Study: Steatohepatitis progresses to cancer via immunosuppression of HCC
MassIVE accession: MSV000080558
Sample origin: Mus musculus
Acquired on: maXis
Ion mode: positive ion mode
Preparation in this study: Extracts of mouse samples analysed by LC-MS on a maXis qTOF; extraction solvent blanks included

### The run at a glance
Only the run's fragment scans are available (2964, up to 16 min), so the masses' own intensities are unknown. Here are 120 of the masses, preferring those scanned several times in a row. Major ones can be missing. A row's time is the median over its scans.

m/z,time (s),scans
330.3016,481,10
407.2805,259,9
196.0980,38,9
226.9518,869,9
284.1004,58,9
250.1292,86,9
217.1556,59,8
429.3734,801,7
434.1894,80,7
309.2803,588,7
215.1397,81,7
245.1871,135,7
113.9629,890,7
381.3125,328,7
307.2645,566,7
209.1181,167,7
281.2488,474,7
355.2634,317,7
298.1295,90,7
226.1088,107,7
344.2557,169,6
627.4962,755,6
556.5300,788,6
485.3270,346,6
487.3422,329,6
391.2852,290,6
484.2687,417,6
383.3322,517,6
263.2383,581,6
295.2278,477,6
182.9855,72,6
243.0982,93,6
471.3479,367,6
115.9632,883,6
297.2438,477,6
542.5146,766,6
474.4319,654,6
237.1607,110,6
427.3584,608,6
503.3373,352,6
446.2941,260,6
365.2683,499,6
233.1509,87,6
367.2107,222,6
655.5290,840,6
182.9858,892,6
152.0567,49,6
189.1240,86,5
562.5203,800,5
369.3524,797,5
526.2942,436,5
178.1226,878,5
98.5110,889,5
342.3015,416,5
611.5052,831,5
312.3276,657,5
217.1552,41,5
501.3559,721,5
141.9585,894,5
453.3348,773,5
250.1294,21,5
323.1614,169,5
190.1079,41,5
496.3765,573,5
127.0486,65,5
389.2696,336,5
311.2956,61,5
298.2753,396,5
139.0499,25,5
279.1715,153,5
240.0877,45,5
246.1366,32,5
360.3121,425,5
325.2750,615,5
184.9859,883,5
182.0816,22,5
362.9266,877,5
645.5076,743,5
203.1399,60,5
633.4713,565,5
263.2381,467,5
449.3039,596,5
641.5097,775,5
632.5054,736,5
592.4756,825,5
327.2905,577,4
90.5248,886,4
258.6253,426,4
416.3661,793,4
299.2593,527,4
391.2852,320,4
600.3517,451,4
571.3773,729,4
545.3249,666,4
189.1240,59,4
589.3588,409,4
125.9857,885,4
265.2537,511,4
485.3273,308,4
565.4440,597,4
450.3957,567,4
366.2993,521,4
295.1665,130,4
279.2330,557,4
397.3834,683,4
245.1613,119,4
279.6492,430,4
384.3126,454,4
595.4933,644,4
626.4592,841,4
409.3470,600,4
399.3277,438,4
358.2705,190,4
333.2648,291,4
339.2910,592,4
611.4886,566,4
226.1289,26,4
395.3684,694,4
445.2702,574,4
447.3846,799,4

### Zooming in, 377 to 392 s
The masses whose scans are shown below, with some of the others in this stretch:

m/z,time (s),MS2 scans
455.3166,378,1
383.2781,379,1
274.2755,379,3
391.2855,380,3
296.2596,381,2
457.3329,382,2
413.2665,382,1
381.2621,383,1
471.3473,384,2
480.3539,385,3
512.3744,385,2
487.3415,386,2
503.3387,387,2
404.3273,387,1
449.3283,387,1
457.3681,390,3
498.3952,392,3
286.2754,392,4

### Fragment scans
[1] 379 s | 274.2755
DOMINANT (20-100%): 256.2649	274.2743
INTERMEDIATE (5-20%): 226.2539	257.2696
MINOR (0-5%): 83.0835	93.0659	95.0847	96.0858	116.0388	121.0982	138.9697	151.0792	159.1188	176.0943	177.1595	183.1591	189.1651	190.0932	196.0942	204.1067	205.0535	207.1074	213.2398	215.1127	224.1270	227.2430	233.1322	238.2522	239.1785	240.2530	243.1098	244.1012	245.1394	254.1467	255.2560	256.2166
Tentative composition C16H36NO2+.

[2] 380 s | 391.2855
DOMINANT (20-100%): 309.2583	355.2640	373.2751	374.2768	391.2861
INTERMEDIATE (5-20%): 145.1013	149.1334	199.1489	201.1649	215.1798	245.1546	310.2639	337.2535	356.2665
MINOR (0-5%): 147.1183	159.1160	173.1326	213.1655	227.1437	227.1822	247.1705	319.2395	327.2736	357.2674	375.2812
C24H38O4, [M+H]+: 12-Ketolithocholic acid or an isomer (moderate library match). CC(CCC(=O)O)C1CCC2C3CCC4CC(O)CCC4(C)C3CC(=O)C12C. Compound class: Steroids and steroid derivatives.
Assigned peaks: m/z 391.2861 C24H39O4+ (precursor); m/z 373.2751 C24H37O3+; m/z 355.2640 C24H35O2+; m/z 337.2535 C24H33O+; m/z 309.2583 C23H33+; m/z 245.1546 C16H21O2+; m/z 215.1798 C16H23+; m/z 199.1489 C15H19+; m/z 149.1334 C11H17+; m/z 145.1013 C11H13+

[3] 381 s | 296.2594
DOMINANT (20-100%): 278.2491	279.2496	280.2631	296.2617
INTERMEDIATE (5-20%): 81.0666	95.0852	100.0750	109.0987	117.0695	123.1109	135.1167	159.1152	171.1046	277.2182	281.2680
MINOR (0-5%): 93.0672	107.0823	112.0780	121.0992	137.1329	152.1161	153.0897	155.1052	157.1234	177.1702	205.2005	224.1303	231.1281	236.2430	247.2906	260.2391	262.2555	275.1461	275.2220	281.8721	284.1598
Composition C18H34NO2+; not identified further. Confidence 0.99.
Assigned peaks: m/z 296.2617 C18H34NO2+ (precursor); m/z 278.2491 C18H32NO+; m/z 135.1167 C10H15+; m/z 117.0695 C9H9+; m/z 100.0750 C5H10NO+; m/z 95.0852 C7H11+

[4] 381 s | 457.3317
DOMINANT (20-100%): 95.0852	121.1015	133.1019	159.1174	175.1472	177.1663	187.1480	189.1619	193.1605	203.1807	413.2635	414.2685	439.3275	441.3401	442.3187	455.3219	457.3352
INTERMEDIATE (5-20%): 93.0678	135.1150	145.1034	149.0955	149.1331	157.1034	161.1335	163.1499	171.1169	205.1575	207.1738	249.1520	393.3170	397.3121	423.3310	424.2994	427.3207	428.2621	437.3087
Mass differences fit CH2O to 427.3207. Fragments with one fitting formula: 171.1169 C13H15+, 159.1174 C12H15+, 149.1331 C11H17+, 133.1019 C10H13+, 121.1015 C9H13+, 95.0852 C7H11+. No confident formula. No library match.

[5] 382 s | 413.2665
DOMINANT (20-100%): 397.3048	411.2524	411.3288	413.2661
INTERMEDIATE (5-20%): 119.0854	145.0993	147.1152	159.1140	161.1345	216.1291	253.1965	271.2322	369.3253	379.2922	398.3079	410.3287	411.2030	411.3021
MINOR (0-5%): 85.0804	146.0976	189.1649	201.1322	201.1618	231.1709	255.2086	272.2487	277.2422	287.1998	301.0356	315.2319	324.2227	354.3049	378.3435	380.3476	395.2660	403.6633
Elutes with scan 2, and the two masses fit one molecule, C24H38O4, as [M+H]+ there and [M+Na]+ here. That would make the ion C24H38NaO4+.

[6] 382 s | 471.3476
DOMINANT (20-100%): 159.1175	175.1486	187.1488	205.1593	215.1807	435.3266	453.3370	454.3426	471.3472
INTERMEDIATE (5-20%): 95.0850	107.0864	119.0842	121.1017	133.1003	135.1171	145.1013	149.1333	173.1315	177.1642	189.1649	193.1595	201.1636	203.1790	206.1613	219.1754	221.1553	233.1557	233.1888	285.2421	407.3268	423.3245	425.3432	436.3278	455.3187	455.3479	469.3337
Composition C30H47O4+; not identified further. Confidence 1.00. Likely class: Prenol lipids.
Assigned peaks: m/z 471.3472 C30H47O4+ (precursor); m/z 453.3370 C30H45O3+; m/z 435.3266 C30H43O2+; m/z 425.3432 C29H45O2+; m/z 423.3245 C29H43O2+; m/z 285.2421 C17H33O3+; m/z 233.1888 C16H25O+; m/z 219.1754 C15H23O+; m/z 205.1593 C14H21O+; m/z 203.1790 C15H23+; m/z 201.1636 C15H21+; m/z 193.1595 C13H21O+; m/z 187.1488 C14H19+; m/z 177.1642 C13H21+; m/z 175.1486 C13H19+; m/z 173.1315 C13H17+; m/z 159.1175 C12H15+; m/z 149.1333 C11H17+; m/z 145.1013 C11H13+; m/z 135.1171 C10H15+; m/z 133.1003 C10H13+; m/z 121.1017 C9H13+; m/z 107.0864 C8H11+; m/z 95.0850 C7H11+

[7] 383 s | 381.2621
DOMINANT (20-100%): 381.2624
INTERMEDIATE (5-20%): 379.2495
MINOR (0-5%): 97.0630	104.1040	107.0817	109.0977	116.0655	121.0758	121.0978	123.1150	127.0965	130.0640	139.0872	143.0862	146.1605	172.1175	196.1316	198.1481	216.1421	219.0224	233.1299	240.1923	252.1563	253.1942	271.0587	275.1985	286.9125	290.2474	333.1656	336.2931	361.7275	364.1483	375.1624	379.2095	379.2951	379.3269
Tentative composition C20H38NaO5+. This ion alone may not settle the call.

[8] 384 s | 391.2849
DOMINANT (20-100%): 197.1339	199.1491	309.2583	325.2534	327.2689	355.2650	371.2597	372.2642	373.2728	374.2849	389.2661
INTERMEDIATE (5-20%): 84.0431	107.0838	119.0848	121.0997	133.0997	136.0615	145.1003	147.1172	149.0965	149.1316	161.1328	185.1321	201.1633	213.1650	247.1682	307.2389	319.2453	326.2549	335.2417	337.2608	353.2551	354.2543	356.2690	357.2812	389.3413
Composition C24H39O4+; not identified further.

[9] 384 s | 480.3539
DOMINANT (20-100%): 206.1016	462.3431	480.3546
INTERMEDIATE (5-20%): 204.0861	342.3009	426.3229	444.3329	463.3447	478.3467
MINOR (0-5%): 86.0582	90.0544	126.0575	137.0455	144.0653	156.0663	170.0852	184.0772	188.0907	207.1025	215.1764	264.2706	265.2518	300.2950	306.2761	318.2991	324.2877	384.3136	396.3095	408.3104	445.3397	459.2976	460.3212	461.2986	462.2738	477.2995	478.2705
Likely formula C24H49NO8 ([M+H]+, ion C24H50NO8+). Confidence 0.92.
Assigned peaks: m/z 480.3546 C24H50NO8+ (precursor); m/z 462.3431 C24H48NO7+; m/z 444.3329 C24H46NO6+; m/z 426.3229 C24H44NO5+; m/z 408.3104 C24H42NO4+; m/z 396.3095 C23H42NO4+; m/z 342.3009 C20H40NO3+; m/z 318.2991 C18H40NO3+; m/z 206.1016 C8H16NO5+; m/z 204.0861 C8H14NO5+; m/z 188.0907 C8H14NO4+; m/z 156.0663 C7H10NO3+; m/z 144.0653 C6H10NO3+; m/z 90.0544 C3H8NO2+

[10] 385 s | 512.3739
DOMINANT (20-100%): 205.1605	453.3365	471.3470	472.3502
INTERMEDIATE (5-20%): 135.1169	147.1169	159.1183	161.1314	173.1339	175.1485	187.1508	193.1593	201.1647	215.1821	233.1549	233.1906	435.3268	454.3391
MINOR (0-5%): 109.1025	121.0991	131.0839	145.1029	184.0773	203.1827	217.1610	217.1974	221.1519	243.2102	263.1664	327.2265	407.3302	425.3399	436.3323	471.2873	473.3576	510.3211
Composition C32H50NO4+; not identified further. This ion alone may not settle the call. Confidence 0.90.
Assigned peaks: m/z 471.3470 C30H47O4+; m/z 453.3365 C30H45O3+; m/z 435.3268 C30H43O2+; m/z 407.3302 C29H43O+; m/z 233.1906 C16H25O+; m/z 201.1647 C15H21+; m/z 193.1593 C13H21O+; m/z 175.1485 C13H19+; m/z 147.1169 C11H15+; m/z 135.1169 C10H15+

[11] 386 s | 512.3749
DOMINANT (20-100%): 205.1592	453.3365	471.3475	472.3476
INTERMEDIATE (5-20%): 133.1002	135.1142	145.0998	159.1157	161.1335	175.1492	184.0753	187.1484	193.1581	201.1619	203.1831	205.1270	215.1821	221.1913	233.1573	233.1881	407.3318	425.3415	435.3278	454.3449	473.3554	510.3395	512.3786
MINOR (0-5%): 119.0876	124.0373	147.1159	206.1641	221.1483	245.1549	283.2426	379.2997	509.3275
Composition C32H50NO4+; not identified further. This ion alone may not settle the call. Confidence 0.94.
Assigned peaks: m/z 512.3786 C32H50NO4+ (precursor); m/z 471.3475 C30H47O4+; m/z 453.3365 C30H45O3+; m/z 435.3278 C30H43O2+; m/z 425.3415 C29H45O2+; m/z 407.3318 C29H43O+; m/z 283.2426 C21H31+; m/z 205.1592 C14H21O+; m/z 193.1581 C13H21O+; m/z 187.1484 C14H19+; m/z 184.0753 C12H10NO+; m/z 147.1159 C11H15+; m/z 133.1002 C10H13+

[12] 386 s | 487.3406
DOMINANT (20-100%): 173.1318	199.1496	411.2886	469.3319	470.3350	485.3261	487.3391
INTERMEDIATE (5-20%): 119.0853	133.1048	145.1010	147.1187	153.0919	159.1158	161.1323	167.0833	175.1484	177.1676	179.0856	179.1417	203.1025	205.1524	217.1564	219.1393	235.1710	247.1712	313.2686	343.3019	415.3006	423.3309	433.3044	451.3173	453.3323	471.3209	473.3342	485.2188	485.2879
Composition C28H48NaO5+; not identified further.

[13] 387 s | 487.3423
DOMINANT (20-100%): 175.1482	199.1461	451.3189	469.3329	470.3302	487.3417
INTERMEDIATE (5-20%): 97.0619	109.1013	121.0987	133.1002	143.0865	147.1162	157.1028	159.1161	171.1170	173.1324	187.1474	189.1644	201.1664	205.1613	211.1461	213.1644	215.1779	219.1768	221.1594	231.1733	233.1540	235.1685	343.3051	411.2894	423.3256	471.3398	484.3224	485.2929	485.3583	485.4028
Composition C30H47O5+; not identified further. Confidence 1.00.
Assigned peaks: m/z 487.3417 C30H47O5+ (precursor); m/z 469.3329 C30H45O4+; m/z 451.3189 C30H43O3+; m/z 423.3256 C29H43O2+; m/z 411.2894 C27H39O3+; m/z 235.1685 C15H23O2+; m/z 233.1540 C15H21O2+; m/z 231.1733 C16H23O+; m/z 213.1644 C16H21+; m/z 189.1644 C14H21+; m/z 187.1474 C14H19+; m/z 175.1482 C13H19+; m/z 173.1324 C13H17+; m/z 171.1170 C13H15+; m/z 159.1161 C12H15+; m/z 147.1162 C11H15+; m/z 133.1002 C10H13+; m/z 109.1013 C8H13+

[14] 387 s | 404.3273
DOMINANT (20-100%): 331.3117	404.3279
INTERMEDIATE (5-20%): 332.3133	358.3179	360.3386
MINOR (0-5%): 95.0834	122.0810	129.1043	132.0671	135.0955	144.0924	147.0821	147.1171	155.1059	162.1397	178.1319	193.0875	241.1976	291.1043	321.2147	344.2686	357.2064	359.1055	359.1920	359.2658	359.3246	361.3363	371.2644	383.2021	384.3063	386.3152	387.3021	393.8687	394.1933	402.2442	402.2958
Likely formula C24H41N3O2 ([M+H]+, ion C24H42N3O2+). Confidence 0.88. Likely class: Carboxylic acids and derivatives. This scan alone may not settle the call.
Assigned peaks: m/z 404.3279 C24H42N3O2+ (precursor); m/z 387.3021 C24H39N2O2+; m/z 386.3152 C24H40N3O+; m/z 360.3386 C23H42N3+; m/z 344.2686 C21H34N3O+; m/z 331.3117 C22H39N2+; m/z 155.1059 C9H15O2+; m/z 147.1171 C11H15+
Possible structures for C24H41N3O2 [M+H]+ (probability): CCCCCCCCC=CCCCCCCCC1NC(C(=O)O)Cc2[nH]cnc21 (in silico) (0.16); not listed (0.84)

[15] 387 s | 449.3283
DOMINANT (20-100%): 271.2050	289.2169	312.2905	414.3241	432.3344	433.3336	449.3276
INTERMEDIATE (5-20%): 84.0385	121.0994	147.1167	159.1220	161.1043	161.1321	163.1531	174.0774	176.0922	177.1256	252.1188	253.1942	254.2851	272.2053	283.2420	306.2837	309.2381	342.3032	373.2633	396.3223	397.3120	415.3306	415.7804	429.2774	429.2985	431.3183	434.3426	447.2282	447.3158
Tentative composition C27H45O5+.

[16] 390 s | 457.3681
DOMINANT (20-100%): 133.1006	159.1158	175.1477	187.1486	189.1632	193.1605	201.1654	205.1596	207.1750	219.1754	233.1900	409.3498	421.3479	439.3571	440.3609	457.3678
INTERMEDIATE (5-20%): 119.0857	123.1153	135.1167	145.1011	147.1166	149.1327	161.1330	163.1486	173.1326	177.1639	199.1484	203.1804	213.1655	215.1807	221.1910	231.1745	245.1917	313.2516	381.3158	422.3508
Composition C30H49O3+; not identified further. Confidence 1.00.
Assigned peaks: m/z 457.3678 C30H49O3+ (precursor); m/z 439.3571 C30H47O2+; m/z 421.3479 C30H45O+; m/z 381.3158 C27H41O+; m/z 313.2516 C22H33O+; m/z 233.1900 C16H25O+; m/z 231.1745 C16H23O+; m/z 221.1910 C15H25O+; m/z 219.1754 C15H23O+; m/z 207.1750 C14H23O+; m/z 205.1596 C14H21O+; m/z 203.1804 C15H23+; m/z 199.1484 C15H19+; m/z 189.1632 C14H21+; m/z 187.1486 C14H19+; m/z 177.1639 C13H21+; m/z 175.1477 C13H19+; m/z 173.1326 C13H17+; m/z 163.1486 C12H19+; m/z 161.1330 C12H17+; m/z 149.1327 C11H17+; m/z 147.1166 C11H15+; m/z 145.1011 C11H13+; m/z 135.1167 C10H15+; m/z 133.1006 C10H13+; m/z 119.0857 C9H11+

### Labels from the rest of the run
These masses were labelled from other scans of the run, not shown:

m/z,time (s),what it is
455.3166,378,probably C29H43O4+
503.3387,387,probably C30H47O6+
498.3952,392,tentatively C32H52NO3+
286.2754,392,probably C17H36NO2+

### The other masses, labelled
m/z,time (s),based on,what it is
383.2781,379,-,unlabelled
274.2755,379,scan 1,tentatively C16H36NO2+
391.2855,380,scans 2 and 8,"tentatively 12-Ketolithocholic acid or an isomer, C24H38O4 [M+H]+"
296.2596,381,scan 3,C18H34NO2+
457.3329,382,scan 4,unlabelled
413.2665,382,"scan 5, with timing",probably [M+Na]+ of the molecule that gives 391.2855 (tentatively 12-Ketolithocholic acid or an isomer)
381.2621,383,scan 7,tentatively C20H38NaO5+
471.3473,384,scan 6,C30H47O4+
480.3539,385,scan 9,probably C24H49NO8 [M+H]+
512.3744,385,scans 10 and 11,probably C32H50NO4+
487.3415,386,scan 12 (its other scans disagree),probably C28H48NaO5+
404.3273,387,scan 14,probably C24H41N3O2 [M+H]+
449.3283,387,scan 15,tentatively C27H45O5+
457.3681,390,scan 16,C30H49O3+

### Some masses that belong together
- At 380 s, 2 masses probably come from one molecule, tentatively 12-Ketolithocholic acid or an isomer (C24H38O4): 391.2855 [M+H]+ and 413.2665 [M+Na]+.